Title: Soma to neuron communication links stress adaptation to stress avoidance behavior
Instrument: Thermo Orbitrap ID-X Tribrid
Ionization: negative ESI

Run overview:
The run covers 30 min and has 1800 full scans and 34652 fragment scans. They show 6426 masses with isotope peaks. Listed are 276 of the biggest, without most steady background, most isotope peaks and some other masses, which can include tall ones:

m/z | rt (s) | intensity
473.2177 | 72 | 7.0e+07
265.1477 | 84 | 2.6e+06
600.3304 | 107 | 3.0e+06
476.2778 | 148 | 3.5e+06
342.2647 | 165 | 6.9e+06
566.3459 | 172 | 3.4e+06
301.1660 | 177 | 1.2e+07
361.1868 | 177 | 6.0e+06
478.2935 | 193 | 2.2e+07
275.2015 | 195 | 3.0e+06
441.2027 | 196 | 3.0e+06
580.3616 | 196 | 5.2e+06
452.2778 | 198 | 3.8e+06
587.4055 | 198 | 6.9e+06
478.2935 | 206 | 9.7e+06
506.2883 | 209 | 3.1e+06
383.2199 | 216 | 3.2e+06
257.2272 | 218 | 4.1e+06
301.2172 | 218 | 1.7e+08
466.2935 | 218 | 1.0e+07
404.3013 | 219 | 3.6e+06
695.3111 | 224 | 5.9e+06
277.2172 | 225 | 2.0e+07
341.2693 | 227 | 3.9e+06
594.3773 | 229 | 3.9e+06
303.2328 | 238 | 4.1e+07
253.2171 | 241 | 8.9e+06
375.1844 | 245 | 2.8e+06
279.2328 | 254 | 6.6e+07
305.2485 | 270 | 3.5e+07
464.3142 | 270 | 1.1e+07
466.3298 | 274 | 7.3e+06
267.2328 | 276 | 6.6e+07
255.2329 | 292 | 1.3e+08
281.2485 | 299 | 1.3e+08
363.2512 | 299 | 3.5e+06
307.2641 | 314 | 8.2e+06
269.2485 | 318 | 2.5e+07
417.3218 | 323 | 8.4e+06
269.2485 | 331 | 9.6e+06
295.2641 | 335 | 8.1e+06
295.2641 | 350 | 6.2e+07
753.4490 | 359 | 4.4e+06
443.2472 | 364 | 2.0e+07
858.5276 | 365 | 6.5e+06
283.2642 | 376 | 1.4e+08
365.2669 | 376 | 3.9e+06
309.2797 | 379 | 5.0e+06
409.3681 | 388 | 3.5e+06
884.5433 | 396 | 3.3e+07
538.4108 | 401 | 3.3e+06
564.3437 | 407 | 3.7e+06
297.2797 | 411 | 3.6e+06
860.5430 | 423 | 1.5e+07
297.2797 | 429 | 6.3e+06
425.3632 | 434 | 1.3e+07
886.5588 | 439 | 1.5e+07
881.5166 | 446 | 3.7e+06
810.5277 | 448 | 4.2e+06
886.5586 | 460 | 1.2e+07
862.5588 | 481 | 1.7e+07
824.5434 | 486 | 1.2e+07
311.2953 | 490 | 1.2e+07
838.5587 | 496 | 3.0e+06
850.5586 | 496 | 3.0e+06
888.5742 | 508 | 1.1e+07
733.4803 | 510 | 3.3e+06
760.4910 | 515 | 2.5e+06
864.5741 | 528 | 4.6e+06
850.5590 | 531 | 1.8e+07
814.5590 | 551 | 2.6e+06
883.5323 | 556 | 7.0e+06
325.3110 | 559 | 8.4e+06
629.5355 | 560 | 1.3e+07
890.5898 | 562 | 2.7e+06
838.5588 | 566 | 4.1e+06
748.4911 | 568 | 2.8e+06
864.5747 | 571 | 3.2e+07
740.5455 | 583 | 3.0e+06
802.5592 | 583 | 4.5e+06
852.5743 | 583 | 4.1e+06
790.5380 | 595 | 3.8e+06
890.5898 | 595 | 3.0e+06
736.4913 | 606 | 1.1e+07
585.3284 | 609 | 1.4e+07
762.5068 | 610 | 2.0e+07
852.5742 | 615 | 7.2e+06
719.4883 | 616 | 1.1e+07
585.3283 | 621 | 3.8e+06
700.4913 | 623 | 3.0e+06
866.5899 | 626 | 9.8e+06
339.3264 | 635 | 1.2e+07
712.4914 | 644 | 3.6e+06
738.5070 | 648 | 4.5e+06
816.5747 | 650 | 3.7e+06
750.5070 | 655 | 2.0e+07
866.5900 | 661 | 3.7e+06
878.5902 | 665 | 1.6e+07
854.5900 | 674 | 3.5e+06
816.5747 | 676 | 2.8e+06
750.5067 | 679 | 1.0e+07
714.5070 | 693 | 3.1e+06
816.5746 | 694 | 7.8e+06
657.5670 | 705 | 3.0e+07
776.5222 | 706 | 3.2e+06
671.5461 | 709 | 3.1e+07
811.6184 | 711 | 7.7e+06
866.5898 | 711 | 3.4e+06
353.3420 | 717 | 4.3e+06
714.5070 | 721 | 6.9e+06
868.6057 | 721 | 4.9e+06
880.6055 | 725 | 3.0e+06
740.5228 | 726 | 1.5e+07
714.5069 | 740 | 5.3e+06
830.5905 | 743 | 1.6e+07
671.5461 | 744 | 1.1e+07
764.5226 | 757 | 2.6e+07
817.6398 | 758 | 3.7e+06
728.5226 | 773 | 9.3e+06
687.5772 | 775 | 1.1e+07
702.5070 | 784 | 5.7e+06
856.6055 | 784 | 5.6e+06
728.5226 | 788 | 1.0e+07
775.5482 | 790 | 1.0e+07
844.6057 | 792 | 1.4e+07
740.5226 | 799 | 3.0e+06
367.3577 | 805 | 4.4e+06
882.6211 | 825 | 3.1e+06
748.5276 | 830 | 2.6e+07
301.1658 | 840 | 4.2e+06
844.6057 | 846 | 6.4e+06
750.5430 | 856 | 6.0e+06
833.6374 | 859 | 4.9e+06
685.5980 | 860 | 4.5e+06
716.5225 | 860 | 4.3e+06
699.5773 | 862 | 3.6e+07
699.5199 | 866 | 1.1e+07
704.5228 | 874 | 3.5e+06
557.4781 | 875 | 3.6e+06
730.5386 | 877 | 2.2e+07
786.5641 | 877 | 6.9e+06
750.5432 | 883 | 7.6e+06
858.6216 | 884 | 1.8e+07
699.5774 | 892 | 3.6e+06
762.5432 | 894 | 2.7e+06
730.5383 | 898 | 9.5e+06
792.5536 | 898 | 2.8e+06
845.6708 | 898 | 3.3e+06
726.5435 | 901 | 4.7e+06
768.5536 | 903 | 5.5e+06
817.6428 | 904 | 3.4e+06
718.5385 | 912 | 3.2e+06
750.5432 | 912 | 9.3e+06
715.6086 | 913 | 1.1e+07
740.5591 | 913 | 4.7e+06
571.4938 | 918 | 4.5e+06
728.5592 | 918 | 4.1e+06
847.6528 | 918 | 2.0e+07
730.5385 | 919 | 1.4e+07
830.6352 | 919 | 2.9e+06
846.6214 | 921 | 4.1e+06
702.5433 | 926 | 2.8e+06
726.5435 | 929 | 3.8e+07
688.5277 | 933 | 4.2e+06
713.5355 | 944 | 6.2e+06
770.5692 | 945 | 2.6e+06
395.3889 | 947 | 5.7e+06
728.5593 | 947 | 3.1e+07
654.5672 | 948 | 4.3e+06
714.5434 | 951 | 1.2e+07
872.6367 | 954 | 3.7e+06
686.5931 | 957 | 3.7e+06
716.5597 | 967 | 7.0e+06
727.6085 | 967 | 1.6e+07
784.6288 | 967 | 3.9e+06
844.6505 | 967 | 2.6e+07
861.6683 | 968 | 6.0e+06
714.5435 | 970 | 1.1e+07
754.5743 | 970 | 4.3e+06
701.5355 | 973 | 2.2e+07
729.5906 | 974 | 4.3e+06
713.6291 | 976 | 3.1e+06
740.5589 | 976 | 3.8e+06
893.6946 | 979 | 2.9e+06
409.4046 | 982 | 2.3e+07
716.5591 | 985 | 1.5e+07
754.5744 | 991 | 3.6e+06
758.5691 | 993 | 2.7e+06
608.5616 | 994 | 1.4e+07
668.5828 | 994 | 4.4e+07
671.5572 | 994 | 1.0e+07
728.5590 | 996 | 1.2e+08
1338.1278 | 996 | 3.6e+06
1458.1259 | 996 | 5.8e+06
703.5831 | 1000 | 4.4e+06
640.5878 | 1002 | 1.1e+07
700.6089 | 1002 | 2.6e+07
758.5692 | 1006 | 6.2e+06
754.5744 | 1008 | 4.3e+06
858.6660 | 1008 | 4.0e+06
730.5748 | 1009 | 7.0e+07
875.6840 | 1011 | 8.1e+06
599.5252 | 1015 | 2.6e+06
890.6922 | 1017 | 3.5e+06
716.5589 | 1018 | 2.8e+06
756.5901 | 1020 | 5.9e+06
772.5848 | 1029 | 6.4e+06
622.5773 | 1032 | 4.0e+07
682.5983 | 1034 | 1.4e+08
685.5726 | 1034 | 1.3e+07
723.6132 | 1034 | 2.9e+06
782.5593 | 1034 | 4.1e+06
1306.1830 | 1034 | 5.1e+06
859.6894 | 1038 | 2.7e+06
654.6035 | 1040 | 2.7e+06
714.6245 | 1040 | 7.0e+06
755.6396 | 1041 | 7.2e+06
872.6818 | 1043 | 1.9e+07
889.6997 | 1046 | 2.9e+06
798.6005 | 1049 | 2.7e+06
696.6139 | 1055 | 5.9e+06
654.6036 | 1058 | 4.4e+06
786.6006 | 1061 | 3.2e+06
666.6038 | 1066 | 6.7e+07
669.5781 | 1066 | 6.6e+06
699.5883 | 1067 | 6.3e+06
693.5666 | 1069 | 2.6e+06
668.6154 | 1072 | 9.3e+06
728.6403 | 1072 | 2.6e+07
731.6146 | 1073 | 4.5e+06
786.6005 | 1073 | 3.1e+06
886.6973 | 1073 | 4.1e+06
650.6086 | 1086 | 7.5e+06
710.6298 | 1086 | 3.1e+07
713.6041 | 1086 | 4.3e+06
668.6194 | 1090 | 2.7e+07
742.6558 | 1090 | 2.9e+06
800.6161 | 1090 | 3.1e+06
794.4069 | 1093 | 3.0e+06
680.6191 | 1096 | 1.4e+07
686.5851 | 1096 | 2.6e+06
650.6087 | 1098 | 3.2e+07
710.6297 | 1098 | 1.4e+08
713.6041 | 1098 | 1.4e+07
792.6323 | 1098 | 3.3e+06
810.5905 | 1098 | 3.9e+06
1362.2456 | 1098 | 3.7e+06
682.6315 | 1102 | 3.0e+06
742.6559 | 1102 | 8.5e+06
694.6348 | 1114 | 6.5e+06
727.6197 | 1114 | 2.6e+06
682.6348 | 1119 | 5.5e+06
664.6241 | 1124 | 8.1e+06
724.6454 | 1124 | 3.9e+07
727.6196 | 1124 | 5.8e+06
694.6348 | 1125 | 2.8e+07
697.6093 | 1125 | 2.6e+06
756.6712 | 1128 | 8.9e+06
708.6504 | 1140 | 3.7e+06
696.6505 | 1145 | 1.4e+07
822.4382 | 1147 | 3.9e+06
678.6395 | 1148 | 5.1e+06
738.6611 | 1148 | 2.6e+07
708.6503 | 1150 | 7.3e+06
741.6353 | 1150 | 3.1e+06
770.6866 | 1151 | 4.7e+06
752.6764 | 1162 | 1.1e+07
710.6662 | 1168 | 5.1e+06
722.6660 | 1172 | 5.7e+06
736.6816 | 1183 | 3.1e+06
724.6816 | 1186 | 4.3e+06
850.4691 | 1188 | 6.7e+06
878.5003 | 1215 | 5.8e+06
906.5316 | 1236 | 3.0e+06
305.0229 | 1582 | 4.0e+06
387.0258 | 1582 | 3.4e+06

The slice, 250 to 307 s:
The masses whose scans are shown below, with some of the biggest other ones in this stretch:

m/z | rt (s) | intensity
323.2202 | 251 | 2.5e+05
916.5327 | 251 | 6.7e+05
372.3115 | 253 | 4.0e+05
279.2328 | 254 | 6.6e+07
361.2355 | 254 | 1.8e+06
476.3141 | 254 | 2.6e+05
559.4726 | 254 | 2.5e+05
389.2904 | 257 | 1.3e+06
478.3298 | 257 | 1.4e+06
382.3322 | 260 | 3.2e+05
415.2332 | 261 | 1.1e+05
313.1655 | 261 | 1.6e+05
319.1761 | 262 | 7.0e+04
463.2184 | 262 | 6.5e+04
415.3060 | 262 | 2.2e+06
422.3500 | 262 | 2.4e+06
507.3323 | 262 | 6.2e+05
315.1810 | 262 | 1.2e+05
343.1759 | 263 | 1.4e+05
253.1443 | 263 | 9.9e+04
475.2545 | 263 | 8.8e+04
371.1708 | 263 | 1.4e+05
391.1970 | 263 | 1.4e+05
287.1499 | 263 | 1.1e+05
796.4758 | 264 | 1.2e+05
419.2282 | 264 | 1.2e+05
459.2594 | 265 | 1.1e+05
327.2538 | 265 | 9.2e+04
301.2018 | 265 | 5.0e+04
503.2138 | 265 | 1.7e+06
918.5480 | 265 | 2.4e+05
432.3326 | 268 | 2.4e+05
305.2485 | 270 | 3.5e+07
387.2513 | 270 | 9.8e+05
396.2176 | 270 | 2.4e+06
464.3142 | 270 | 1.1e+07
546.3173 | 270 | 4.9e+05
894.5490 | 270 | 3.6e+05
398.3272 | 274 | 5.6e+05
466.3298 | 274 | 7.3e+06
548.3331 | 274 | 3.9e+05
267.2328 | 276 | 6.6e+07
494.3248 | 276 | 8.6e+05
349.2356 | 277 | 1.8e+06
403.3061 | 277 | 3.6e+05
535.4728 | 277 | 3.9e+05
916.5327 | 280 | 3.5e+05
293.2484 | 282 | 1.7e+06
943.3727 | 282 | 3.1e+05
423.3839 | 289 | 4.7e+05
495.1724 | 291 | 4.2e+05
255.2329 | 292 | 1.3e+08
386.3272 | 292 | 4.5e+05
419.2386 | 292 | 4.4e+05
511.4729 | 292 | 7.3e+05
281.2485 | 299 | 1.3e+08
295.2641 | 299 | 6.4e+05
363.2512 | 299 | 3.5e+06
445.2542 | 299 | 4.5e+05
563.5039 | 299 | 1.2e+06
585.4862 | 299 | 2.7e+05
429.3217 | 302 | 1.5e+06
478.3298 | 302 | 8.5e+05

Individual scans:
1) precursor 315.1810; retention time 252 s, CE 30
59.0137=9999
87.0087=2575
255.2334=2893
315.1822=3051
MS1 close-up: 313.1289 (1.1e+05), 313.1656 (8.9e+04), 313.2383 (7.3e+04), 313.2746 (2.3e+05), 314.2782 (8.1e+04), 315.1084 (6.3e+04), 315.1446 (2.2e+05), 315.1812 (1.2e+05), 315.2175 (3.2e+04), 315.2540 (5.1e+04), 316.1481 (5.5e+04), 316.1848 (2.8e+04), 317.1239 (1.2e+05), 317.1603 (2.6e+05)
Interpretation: Ion formula probably C16H27O6-. (p = 0.66) The spectrum may be mixed.

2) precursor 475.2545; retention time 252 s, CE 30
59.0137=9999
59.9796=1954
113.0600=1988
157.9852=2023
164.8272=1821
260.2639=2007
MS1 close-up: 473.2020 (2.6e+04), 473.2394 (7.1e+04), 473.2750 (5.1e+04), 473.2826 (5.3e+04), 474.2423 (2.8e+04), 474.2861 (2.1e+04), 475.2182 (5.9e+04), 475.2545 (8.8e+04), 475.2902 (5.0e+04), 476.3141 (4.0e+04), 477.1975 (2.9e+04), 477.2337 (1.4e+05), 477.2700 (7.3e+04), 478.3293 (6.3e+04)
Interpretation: Ion formula probably C23H39O10-. This scan alone may not settle the call. (p = 0.90) The spectrum may be mixed.

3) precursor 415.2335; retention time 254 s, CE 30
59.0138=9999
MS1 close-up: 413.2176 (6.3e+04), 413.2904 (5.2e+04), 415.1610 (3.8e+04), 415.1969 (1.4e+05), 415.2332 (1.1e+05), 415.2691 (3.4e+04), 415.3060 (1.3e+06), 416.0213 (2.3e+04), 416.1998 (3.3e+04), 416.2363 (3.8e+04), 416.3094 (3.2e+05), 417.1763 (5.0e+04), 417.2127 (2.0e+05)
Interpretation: Ion formula probably C21H35O8-. (p = 0.63) The spectrum may be mixed.

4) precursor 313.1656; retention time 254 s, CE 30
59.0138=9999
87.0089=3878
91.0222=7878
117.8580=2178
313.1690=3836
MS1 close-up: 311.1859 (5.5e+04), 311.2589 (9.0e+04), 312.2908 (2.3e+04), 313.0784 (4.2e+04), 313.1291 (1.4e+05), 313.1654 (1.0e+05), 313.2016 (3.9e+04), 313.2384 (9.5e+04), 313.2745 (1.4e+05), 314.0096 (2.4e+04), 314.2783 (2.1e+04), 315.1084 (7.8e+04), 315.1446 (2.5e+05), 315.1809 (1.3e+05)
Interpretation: Ion formula probably C16H25O6-. This scan alone may not settle the call. (p = 0.85) The spectrum may be mixed.

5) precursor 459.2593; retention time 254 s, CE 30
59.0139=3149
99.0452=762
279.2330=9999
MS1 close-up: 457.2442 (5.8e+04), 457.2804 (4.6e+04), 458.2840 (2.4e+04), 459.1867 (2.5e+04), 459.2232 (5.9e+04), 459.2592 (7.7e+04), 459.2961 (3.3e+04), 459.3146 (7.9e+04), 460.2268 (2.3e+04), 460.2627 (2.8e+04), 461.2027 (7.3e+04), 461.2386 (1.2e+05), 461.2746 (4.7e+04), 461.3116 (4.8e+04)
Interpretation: Ion formula probably C23H39O9-. Another ion of the same compound would help confirm this. (p = 0.64) The spectrum may be mixed.

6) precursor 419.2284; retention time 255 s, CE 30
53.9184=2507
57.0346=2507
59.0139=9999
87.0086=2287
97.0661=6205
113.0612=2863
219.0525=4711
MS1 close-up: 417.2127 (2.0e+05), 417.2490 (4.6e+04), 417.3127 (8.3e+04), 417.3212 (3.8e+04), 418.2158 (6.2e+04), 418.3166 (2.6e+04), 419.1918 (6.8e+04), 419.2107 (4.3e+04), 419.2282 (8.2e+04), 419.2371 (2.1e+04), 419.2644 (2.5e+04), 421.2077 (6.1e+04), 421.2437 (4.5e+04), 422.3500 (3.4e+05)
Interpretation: Ion formula C20H35O9-; adduct and structure open. This scan alone may not settle the call. (p = 0.92) The spectrum may be mixed.

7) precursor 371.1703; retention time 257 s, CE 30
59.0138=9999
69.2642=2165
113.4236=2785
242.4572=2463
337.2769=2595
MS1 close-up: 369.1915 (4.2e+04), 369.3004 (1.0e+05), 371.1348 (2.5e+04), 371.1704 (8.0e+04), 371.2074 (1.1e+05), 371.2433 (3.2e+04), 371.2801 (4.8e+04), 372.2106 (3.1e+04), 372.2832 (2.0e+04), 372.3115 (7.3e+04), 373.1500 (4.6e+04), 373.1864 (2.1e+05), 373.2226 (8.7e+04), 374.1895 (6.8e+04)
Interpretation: Ion formula C18H27O8-; adduct and structure open. This scan alone may not settle the call. Some main peaks are unassigned, so the spectrum may be mixed. The spectrum may be mixed.

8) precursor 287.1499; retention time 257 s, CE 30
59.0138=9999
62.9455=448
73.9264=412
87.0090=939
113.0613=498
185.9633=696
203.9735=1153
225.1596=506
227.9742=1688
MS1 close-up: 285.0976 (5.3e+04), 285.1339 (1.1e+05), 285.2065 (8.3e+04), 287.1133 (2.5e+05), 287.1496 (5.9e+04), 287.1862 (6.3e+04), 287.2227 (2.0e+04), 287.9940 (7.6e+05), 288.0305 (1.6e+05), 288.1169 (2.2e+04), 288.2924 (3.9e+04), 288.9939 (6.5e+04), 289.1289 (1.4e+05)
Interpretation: Ion formula probably C14H23O6-. (p = 0.57) The spectrum may be mixed.

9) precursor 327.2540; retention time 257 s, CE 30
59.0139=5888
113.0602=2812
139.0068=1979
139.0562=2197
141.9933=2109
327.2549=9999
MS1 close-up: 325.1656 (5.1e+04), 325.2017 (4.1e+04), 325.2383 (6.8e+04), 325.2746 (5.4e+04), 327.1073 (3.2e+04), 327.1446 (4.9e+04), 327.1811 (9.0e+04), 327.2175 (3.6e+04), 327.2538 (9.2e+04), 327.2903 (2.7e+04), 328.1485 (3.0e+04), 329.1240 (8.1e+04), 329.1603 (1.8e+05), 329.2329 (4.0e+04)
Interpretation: Ion formula probably C19H35O4-. (p = 0.53) The spectrum may be mixed.

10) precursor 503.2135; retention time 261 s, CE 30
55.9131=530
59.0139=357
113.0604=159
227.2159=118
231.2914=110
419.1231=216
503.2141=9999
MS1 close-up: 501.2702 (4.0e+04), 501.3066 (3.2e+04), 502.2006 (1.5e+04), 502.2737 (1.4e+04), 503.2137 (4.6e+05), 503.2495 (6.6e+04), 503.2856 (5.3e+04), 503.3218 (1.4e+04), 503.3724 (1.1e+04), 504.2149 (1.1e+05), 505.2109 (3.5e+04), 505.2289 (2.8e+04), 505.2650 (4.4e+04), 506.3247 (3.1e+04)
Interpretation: No confident formula. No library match.

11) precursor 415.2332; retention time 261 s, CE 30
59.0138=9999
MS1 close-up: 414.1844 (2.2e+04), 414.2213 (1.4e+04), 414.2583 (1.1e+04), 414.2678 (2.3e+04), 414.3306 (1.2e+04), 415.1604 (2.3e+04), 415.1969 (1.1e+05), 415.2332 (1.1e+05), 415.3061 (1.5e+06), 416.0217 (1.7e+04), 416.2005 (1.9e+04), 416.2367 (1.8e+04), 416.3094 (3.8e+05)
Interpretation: Ion formula C21H35O8-; adduct and structure open. (p = 0.97)

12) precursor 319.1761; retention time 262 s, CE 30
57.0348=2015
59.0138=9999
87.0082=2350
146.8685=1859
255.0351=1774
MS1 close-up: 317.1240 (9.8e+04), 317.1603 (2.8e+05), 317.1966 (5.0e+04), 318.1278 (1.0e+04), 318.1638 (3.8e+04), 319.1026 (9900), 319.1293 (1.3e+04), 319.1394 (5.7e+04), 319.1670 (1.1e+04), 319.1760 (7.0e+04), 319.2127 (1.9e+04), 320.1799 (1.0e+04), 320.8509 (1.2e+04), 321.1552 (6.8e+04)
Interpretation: Ion formula probably C15H27O7-. This scan alone may not settle the call. (p = 0.90) The spectrum may be mixed.

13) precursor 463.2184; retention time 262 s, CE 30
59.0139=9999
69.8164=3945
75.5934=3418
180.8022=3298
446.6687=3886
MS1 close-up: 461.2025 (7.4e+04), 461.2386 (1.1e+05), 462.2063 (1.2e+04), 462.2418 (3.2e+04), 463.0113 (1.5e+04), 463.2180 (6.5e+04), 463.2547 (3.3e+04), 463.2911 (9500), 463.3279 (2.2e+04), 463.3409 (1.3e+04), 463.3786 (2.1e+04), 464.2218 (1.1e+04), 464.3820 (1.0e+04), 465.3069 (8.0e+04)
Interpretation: Ion formula probably C21H35O11-. Another ion of the same compound would help confirm this. Some main peaks are unassigned, so the spectrum may be mixed. The spectrum may be mixed.

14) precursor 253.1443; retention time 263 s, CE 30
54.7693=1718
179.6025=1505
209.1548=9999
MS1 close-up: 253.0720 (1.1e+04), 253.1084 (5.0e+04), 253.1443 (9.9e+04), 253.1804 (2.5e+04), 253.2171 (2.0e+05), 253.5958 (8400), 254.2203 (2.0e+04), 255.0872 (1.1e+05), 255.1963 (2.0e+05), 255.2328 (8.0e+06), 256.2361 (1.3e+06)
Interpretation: Precursor loses CO2 to 209.1548. Ion formula C14H21O4-; adduct and structure open. This scan alone may not settle the call. (p = 0.98) The spectrum may be mixed.

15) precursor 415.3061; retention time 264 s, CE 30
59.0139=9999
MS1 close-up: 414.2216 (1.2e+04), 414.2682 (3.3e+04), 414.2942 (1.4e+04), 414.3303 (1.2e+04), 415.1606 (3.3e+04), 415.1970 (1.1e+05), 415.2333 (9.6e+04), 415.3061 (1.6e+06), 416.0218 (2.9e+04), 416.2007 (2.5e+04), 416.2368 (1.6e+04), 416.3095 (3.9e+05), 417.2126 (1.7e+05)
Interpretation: Ion formula C23H43O6-; adduct and structure open. (p = 0.92)

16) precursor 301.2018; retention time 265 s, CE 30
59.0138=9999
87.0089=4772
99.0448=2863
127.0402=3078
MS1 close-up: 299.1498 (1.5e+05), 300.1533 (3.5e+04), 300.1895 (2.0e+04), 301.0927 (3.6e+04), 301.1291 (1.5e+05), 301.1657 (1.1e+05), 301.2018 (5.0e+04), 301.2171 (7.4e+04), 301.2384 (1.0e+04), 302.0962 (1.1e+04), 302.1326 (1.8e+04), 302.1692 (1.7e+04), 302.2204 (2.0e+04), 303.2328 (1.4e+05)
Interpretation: Ion formula C16H29O5-; adduct and structure open. (p = 0.98)

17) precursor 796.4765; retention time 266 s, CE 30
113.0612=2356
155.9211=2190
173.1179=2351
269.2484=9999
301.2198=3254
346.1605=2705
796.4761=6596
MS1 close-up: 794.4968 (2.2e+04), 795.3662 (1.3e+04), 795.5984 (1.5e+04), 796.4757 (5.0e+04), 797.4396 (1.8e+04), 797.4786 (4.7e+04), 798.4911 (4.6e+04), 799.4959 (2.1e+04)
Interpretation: No confident formula. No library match.

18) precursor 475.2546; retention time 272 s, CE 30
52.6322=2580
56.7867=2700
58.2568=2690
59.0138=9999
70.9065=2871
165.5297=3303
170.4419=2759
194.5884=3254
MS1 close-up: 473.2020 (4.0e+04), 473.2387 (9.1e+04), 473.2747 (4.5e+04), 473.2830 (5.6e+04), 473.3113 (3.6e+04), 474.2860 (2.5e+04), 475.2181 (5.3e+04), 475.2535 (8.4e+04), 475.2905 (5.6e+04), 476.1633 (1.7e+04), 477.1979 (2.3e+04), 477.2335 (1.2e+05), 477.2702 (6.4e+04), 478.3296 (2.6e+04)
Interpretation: Ion formula probably C23H39O10-. This scan alone may not settle the call. Some main peaks are unassigned, so the spectrum may be mixed. The spectrum may be mixed.

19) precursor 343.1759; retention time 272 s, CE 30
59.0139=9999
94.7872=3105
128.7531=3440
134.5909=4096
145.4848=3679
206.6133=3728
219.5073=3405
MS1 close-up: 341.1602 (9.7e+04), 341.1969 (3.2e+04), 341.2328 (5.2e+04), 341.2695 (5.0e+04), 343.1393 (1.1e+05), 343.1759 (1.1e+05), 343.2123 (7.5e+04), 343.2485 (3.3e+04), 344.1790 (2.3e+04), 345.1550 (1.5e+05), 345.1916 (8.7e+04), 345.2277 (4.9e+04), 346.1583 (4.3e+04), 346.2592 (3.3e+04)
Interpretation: Ion formula C17H27O7-; adduct and structure open. This scan alone may not settle the call. Some main peaks are unassigned, so the spectrum may be mixed. The spectrum may be mixed.

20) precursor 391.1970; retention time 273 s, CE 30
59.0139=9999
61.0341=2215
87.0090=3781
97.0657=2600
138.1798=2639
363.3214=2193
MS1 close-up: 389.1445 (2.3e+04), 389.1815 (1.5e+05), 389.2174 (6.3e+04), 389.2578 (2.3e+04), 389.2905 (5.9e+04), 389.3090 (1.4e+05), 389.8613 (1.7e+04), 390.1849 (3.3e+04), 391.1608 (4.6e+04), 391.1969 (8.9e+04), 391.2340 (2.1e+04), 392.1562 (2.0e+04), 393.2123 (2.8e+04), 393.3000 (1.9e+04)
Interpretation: Ion formula C18H31O9-; adduct and structure open. (p = 0.93)

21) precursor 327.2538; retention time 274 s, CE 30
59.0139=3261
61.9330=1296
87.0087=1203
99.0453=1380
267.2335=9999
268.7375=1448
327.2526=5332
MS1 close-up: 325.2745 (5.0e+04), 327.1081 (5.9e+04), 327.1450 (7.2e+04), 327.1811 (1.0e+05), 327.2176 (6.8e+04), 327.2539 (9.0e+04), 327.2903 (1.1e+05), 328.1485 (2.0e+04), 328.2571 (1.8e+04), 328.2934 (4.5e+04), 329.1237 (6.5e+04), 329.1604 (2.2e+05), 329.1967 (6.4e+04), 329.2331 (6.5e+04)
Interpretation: Ion formula C19H35O4-; adduct and structure open. (p = 0.95)

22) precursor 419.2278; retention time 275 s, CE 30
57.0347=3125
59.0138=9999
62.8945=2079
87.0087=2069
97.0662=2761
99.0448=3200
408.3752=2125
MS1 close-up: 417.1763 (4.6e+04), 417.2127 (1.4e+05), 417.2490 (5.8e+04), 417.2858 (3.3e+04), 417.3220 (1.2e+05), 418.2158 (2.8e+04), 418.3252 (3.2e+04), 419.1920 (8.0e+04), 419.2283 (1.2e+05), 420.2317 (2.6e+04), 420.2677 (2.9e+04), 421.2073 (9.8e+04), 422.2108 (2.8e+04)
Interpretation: Ion formula probably C20H35O9-. (p = 0.54)

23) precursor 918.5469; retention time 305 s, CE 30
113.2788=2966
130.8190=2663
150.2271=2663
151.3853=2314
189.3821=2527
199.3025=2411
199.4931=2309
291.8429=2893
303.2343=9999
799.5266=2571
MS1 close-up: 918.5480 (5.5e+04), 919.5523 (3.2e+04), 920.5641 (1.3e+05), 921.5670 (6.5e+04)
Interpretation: Ion formula probably C50H81NO12P-. This scan alone may not settle the call. Some main peaks are unassigned, so the spectrum may be mixed.

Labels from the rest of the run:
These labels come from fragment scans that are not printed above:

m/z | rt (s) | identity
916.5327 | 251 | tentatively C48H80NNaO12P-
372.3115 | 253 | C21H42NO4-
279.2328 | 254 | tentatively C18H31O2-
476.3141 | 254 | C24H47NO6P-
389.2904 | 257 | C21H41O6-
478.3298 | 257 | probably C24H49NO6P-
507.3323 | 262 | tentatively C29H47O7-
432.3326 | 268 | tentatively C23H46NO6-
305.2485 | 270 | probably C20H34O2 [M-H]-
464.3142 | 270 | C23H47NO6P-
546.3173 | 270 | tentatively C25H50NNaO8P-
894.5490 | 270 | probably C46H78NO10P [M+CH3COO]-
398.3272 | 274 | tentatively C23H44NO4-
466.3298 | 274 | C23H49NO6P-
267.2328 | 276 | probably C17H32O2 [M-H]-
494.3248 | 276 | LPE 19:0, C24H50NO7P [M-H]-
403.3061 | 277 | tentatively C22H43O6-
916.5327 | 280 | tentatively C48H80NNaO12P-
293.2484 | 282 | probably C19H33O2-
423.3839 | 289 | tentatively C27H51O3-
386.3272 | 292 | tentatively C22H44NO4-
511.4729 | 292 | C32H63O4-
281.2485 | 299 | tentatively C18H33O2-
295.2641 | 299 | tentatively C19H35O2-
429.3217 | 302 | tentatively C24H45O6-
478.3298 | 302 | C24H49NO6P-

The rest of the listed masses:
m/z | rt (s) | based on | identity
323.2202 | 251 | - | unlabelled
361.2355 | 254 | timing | probably [M-H+CH3COONa]- of the molecule that gives 279.2328 (tentatively C18H32O2)
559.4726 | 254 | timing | probably [2M-H]- of the molecule that gives 279.2328 (tentatively C18H32O2)
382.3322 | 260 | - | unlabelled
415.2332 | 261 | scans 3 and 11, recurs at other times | tentatively C21H35O8- (the spectrum may be mixed) (perhaps background, or a peak's tail)
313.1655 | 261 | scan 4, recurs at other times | tentatively C16H25O6- (the spectrum may be mixed) (perhaps background, or a peak's tail)
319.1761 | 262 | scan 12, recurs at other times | tentatively C15H27O7- (the spectrum may be mixed) (perhaps background, or a peak's tail)
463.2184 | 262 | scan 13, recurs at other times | tentatively C21H35O11- (the spectrum may be mixed) (perhaps background, or a peak's tail)
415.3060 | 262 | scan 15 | C23H43O6-
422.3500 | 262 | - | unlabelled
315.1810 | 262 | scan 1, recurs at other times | tentatively C16H27O6- (the spectrum may be mixed) (perhaps background, or a peak's tail)
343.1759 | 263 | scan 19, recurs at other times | probably C17H27O7- (the spectrum may be mixed) (perhaps background, or a peak's tail)
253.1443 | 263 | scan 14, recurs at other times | probably C14H21O4- (the spectrum may be mixed) (perhaps background, or a peak's tail)
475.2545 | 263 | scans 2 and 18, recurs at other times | tentatively C23H39O10- (the spectrum may be mixed) (perhaps background, or a peak's tail)
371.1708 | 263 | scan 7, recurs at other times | probably C18H27O8- (the spectrum may be mixed) (perhaps background, or a peak's tail)
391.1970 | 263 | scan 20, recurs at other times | C18H31O9- (perhaps background, or a peak's tail)
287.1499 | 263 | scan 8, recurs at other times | tentatively C14H23O6- (the spectrum may be mixed) (perhaps background, or a peak's tail)
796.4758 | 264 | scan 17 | unlabelled
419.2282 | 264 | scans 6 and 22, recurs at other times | probably C20H35O9- (the spectrum may be mixed) (perhaps background, or a peak's tail)
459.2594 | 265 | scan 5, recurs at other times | tentatively C23H39O9- (the spectrum may be mixed) (perhaps background, or a peak's tail)
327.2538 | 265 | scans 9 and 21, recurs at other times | tentatively C19H35O4- (the spectrum may be mixed) (perhaps background, or a peak's tail)
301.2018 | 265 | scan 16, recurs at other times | C16H29O5- (perhaps background, or a peak's tail)
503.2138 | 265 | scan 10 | unlabelled
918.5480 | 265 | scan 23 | tentatively C50H81NO12P- (the spectrum may be mixed)
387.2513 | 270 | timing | probably [M-H+CH3COONa]- of the molecule that gives 305.2485 (C20H34O2)
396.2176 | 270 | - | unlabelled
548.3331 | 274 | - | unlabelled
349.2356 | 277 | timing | probably [M-H+CH3COONa]- of the molecule that gives 267.2328 (C17H32O2)
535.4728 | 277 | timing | probably [2M-H]- of the molecule that gives 267.2328 (C17H32O2)
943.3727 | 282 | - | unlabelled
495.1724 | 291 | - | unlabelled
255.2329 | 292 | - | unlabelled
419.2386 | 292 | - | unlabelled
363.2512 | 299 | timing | probably [M-H+CH3COONa]- of the molecule that gives 281.2485 (tentatively C18H34O2)
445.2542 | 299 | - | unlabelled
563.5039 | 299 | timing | probably [2M-H]- of the molecule that gives 281.2485 (tentatively C18H34O2)
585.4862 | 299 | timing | probably [2M+Na-2H]- of the molecule that gives 281.2485 (tentatively C18H34O2)

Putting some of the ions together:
- At 254 s, 3 masses probably come from one molecule, C18H32O2: 279.2328 [M-H]-, 361.2355 [M-H+CH3COONa]- and 559.4726 [2M-H]-.
- At 270 s, 2 masses probably come from one molecule, C20H34O2: 305.2485 [M-H]- and 387.2513 [M-H+CH3COONa]-.
- At 276 s, 3 masses probably come from one molecule, C17H32O2: 267.2328 [M-H]-, 349.2356 [M-H+CH3COONa]- and 535.4728 [2M-H]-.
- At 299 s, 4 masses probably come from one molecule, C18H34O2: 281.2485 [M-H]-, 363.2512 [M-H+CH3COONa]-, 563.5039 [2M-H]- and 585.4862 [2M+Na-2H]-.